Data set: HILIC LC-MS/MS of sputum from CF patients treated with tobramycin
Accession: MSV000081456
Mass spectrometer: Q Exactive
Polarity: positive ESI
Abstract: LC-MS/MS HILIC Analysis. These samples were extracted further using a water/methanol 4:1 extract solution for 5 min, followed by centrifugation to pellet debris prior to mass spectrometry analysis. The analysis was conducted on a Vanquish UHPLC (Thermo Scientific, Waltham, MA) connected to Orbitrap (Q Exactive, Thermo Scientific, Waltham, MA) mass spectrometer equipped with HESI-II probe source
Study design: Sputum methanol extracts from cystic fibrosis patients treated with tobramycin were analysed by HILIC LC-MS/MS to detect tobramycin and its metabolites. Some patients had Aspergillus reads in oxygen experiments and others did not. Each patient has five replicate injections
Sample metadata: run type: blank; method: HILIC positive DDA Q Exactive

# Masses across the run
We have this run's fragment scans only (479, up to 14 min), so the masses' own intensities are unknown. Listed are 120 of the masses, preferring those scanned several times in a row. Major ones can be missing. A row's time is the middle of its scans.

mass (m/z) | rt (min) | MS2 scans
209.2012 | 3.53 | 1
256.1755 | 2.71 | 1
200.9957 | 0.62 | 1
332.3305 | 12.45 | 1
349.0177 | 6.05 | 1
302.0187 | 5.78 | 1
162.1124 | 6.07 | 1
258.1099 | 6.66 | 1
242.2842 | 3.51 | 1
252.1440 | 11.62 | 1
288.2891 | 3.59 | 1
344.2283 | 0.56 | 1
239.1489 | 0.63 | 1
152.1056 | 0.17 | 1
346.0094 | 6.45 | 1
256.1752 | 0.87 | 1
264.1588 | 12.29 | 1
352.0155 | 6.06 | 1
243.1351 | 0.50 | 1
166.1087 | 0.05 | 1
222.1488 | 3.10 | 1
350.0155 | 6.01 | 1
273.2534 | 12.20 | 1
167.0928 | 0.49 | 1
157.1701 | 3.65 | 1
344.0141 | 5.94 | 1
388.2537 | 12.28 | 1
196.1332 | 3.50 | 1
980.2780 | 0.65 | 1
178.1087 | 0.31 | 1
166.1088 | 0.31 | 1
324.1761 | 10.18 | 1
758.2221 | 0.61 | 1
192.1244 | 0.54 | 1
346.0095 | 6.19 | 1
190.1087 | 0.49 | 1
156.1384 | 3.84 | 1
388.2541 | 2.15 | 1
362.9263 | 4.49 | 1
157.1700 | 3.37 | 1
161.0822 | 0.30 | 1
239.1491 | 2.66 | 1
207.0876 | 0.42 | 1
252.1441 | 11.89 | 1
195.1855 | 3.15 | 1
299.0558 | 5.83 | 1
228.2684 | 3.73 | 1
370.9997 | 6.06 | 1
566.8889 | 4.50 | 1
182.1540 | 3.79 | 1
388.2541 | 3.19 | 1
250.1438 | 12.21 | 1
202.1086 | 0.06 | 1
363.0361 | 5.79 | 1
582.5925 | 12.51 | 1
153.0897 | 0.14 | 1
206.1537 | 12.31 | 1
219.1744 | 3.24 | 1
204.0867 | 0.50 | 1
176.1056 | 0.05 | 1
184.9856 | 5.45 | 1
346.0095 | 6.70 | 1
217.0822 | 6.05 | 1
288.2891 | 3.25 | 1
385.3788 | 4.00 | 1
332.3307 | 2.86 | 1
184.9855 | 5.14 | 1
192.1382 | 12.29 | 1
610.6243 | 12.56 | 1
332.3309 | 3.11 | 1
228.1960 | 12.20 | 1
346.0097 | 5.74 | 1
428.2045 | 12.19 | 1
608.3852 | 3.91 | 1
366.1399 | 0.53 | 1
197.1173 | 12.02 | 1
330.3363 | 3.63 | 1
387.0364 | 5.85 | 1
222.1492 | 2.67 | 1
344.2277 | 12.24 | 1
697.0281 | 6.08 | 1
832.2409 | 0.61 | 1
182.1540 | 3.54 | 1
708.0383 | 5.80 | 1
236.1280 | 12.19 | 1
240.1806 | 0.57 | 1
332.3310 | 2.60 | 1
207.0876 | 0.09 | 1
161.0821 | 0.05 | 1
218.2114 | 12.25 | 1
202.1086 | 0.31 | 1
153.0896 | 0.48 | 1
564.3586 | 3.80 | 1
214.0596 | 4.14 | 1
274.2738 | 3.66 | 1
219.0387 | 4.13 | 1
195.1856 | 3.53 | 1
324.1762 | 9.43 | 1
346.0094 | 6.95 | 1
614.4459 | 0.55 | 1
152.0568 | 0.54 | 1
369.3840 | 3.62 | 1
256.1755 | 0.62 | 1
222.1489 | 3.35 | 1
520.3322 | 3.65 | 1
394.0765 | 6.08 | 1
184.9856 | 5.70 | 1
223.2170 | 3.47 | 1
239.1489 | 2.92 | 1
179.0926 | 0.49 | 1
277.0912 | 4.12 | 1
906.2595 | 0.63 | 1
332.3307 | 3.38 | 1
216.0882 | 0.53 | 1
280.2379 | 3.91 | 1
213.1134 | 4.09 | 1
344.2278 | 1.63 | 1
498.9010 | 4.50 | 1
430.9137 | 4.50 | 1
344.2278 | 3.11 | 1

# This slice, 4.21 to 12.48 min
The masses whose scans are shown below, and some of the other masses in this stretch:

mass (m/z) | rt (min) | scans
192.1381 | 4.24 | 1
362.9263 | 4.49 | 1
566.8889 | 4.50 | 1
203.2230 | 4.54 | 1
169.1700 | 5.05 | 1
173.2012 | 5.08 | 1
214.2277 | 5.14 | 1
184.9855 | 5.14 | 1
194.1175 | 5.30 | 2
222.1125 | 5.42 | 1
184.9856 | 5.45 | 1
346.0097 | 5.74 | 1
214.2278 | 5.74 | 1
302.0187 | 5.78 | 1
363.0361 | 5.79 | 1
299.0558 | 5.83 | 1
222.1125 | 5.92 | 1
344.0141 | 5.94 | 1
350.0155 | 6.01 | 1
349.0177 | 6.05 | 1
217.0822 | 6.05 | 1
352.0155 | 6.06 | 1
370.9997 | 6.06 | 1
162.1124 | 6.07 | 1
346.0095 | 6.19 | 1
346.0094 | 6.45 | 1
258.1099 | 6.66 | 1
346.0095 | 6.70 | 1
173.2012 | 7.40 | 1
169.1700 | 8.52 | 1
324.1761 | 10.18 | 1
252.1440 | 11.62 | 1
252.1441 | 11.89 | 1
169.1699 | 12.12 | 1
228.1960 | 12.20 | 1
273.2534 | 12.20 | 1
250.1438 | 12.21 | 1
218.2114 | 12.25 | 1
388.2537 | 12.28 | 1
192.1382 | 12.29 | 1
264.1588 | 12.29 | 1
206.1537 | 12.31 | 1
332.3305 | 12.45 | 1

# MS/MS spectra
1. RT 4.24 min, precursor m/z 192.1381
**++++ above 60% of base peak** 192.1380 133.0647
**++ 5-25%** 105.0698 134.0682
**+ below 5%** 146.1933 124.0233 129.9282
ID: Composition C12H18NO+; not identified further.
Structure candidates for C12H18NO [M]+, most likely first:
  0.22 trimethyl-[2-(4-methylphenyl)-2-oxoethyl]azanium, Cc1ccc(C(=O)C[N+](C)(C)C)cc1
  0.78 something else
Peaks:
  m/z 192.1380 C12H18NO+ precursor
  m/z 133.0647 C9H9O+ (C3H9N lost)
  m/z 105.0698 C8H9+ (C4H9NO lost)

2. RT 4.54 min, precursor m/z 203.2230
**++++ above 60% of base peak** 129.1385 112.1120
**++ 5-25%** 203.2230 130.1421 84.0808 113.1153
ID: [M+H]+ of C10H26N4: Spermine, NCCCNCCCCNCCCN, or an isomer much like it.
Structure candidates for C10H26N4 [M+H]+, most likely first:
  0.47 Spermine, NCCCNCCCCNCCCN
  0.53 something else
Peaks:
  m/z 203.2230 C10H27N4+ precursor
  m/z 129.1385 C7H17N2+ (C3H10N2 lost)
  m/z 84.0808 C5H10N+

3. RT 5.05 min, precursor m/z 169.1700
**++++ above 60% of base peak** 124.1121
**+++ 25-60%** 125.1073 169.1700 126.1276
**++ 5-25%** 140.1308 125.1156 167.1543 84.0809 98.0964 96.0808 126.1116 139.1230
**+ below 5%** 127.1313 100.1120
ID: Likely formula C10H20N2 ([M+H]+, ion C10H21N2+).
Peaks:
  m/z 169.1700 C10H21N2+ precursor
  m/z 139.1230 C8H15N2+ (C2H6 lost)
  m/z 126.1276 C8H16N+ (C2H5N lost)
  m/z 125.1073 C7H13N2+ (C3H8 lost)
  m/z 124.1121 C8H14N+ (C2H7N lost)
  m/z 98.0964 C6H12N+ (C4H9N lost)
  m/z 96.0808 C6H10N+ (C4H11N lost)
  m/z 84.0809 C5H10N+ (C5H11N lost)

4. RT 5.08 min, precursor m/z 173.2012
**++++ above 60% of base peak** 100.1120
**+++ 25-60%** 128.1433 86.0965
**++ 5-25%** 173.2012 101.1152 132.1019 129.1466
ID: Likely formula C10H24N2 ([M+H]+, ion C10H25N2+). Likely class: Organonitrogen compounds.
Structure candidates for C10H24N2 [M+H]+, most likely first:
  0.14 1-N,1-N,3-N-triethylbutane-1,3-diamine, CCNC(C)CCN(CC)CC
  0.86 something else
Peaks:
  m/z 173.2012 C10H25N2+ precursor
  m/z 128.1433 C8H18N+ (C2H7N lost)
  m/z 100.1120 C6H14N+ (C4H11N lost)
  m/z 86.0965 C5H12N+ (C5H13N lost)

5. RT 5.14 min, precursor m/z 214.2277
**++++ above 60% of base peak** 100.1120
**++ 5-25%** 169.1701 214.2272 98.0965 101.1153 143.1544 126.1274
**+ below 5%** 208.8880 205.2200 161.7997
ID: Likely formula C12H27N3 ([M+H]+, ion C12H28N3+).
Peaks:
  m/z 214.2272 C12H28N3+ precursor
  m/z 169.1701 C10H21N2+ (C2H7N lost)
  m/z 143.1544 C8H19N2+ (C4H9N lost)
  m/z 126.1274 C8H16N+ (C4H12N2 lost)
  m/z 100.1120 C6H14N+ (C6H14N2 lost)
  m/z 98.0965 C6H12N+ (C6H16N2 lost)

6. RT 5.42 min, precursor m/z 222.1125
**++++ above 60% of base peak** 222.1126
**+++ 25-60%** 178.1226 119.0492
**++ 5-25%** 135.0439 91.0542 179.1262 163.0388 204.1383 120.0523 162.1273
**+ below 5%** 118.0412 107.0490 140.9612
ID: Composition C12H16NO3+; not identified further.
Peaks:
  m/z 222.1126 C12H16NO3+ precursor
  m/z 178.1226 C11H16NO+ (CO2 lost)
  m/z 163.0388 C9H7O3+ (C3H9N lost)
  m/z 135.0439 C8H7O2+ (C4H9NO lost)
  m/z 119.0492 C8H7O+ (C4H9NO2 lost)
  m/z 91.0542 C7H7+ (C5H9NO3 lost)

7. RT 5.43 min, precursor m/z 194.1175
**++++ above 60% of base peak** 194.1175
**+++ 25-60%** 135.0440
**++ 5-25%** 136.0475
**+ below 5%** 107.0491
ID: Composition C11H16NO2+; not identified further.
Peaks:
  m/z 194.1175 C11H16NO2+ precursor
  m/z 135.0440 C8H7O2+ (C3H9N lost)
  m/z 107.0491 C7H7O+ (C4H9NO lost)

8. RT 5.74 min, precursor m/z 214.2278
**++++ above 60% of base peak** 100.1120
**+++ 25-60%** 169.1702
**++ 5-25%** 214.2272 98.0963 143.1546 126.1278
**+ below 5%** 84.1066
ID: Likely formula C12H27N3 ([M+H]+, ion C12H28N3+).
Peaks:
  m/z 214.2272 C12H28N3+ precursor
  m/z 169.1702 C10H21N2+ (C2H7N lost)
  m/z 143.1546 C8H19N2+ (C4H9N lost)
  m/z 126.1278 C8H16N+ (C4H12N2 lost)
  m/z 100.1120 C6H14N+ (C6H14N2 lost)
  m/z 98.0963 C6H12N+ (C6H16N2 lost)

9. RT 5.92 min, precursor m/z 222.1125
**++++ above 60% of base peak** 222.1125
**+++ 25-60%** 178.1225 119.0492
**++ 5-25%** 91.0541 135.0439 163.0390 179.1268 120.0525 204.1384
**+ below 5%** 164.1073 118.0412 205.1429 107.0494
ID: Composition C12H16NO3+; not identified further.
Peaks:
  m/z 222.1125 C12H16NO3+ precursor
  m/z 178.1225 C11H16NO+ (CO2 lost)
  m/z 164.1073 C10H14NO+ (C2H2O2 lost)
  m/z 163.0390 C9H7O3+ (C3H9N lost)
  m/z 135.0439 C8H7O2+ (C4H9NO lost)
  m/z 119.0492 C8H7O+ (C4H9NO2 lost)
  m/z 91.0541 C7H7+ (C5H9NO3 lost)

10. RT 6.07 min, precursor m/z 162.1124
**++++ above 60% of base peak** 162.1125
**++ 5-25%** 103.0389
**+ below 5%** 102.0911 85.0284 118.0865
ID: Composition C7H16NO3+; not identified further.
Peaks:
  m/z 162.1125 C7H16NO3+ precursor
  m/z 118.0865 C5H12NO2+ (C2H4O lost)
  m/z 103.0389 C4H7O3+ (C3H9N lost)
  m/z 102.0911 C5H12NO+ (C2H4O2 lost)
  m/z 85.0284 C4H5O2+

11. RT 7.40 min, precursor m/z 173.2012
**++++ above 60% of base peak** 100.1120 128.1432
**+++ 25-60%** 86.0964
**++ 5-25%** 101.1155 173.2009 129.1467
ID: Likely formula C10H24N2 ([M+H]+, ion C10H25N2+).
Structure candidates for C10H24N2 [M+H]+, most likely first:
  0.14 1-N,1-N,3-N-triethylbutane-1,3-diamine, CCNC(C)CCN(CC)CC
  0.86 something else
Peaks:
  m/z 173.2009 C10H25N2+ precursor
  m/z 128.1432 C8H18N+ (C2H7N lost)
  m/z 100.1120 C6H14N+ (C4H11N lost)
  m/z 86.0964 C5H12N+ (C5H13N lost)

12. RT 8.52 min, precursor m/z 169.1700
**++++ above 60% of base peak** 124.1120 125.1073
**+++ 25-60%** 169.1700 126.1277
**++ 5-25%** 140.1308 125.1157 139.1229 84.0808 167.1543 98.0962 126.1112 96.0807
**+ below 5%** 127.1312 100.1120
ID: Likely formula C10H20N2 ([M+H]+, ion C10H21N2+).
Peaks:
  m/z 169.1700 C10H21N2+ precursor
  m/z 139.1229 C8H15N2+ (C2H6 lost)
  m/z 126.1277 C8H16N+ (C2H5N lost)
  m/z 125.1073 C7H13N2+ (C3H8 lost)
  m/z 124.1120 C8H14N+ (C2H7N lost)
  m/z 98.0962 C6H12N+ (C4H9N lost)
  m/z 96.0807 C6H10N+ (C4H11N lost)
  m/z 84.0808 C5H10N+ (C5H11N lost)

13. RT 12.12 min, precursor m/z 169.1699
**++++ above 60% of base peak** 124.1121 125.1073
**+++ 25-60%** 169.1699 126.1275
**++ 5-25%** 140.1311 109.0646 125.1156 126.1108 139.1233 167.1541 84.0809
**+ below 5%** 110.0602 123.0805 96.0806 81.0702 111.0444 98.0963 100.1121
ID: Likely formula C10H20N2 ([M+H]+, ion C10H21N2+).
Peaks:
  m/z 169.1699 C10H21N2+ precursor
  m/z 139.1233 C8H15N2+ (C2H6 lost)
  m/z 126.1275 C8H16N+ (C2H5N lost)
  m/z 125.1073 C7H13N2+ (C3H8 lost)
  m/z 124.1121 C8H14N+ (C2H7N lost)
  m/z 96.0806 C6H10N+ (C4H11N lost)
  m/z 84.0809 C5H10N+ (C5H11N lost)
  m/z 81.0702 C6H9+ (C4H12N2 lost)

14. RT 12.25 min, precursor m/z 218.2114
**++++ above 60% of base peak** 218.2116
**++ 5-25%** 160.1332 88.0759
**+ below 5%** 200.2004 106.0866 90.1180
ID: Composition C12H28NO2+; not identified further.
Peaks:
  m/z 218.2116 C12H28NO2+ precursor
  m/z 200.2004 C12H26NO+ (H2O lost)
  m/z 160.1332 C8H18NO2+ (C4H10 lost)

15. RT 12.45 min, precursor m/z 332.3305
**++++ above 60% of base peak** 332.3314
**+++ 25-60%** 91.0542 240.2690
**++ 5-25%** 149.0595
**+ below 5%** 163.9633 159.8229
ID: [M]+ of C23H42N; a weak lead is Benzyl-dimethyl-tetradecylammonium, CCCCCCCCCCCCCC[N+](C)(C)Cc1ccccc1 or something close to it.
Peaks:
  m/z 332.3314 C23H42N+ precursor
  m/z 240.2690 C16H34N+ (C7H8 lost)
  m/z 91.0542 C7H7+

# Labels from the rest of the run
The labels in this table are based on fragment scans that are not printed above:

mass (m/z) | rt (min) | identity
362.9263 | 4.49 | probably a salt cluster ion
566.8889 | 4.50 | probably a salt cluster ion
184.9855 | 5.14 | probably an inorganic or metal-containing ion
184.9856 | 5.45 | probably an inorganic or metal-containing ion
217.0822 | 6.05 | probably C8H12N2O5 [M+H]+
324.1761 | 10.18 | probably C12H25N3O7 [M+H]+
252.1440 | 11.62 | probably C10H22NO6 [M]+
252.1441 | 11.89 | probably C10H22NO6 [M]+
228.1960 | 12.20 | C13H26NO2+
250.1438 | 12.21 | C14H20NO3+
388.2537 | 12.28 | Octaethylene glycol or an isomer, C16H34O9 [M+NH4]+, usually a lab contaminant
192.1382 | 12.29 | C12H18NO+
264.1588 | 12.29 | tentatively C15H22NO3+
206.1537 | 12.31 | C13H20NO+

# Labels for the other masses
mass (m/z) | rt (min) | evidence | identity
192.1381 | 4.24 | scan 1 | C12H18NO+
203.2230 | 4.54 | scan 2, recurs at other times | Spermine or an isomer, C10H26N4 [M+H]+ (perhaps background, or a peak's tail)
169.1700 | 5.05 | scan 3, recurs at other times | probably C10H20N2 [M+H]+ (perhaps background, or a peak's tail)
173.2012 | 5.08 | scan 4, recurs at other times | probably C10H24N2 [M+H]+ (perhaps background, or a peak's tail)
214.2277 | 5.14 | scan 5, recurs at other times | probably C12H27N3 [M+H]+ (perhaps background, or a peak's tail)
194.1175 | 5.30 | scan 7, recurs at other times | C11H16NO2+ (perhaps background, or a peak's tail)
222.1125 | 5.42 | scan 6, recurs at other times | C12H16NO3+ (perhaps background, or a peak's tail)
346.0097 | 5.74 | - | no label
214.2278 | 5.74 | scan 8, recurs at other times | probably C12H27N3 [M+H]+ (perhaps background, or a peak's tail)
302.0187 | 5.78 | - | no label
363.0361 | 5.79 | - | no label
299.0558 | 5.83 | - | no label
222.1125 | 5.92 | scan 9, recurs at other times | C12H16NO3+ (perhaps background, or a peak's tail)
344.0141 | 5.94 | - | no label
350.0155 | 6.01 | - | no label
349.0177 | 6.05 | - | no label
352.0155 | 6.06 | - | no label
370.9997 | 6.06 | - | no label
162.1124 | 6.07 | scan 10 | C7H16NO3+
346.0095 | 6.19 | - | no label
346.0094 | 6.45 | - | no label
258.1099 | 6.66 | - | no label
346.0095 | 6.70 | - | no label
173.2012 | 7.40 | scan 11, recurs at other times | probably C10H24N2 [M+H]+ (perhaps background, or a peak's tail)
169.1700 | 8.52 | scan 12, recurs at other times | probably C10H20N2 [M+H]+ (perhaps background, or a peak's tail)
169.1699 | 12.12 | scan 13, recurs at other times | probably C10H20N2 [M+H]+ (perhaps background, or a peak's tail)
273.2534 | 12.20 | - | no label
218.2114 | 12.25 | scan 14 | C12H28NO2+
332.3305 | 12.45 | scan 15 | tentatively Benzyl-dimethyl-tetradecylammonium or an isomer, C23H42N [M]+, usually a lab contaminant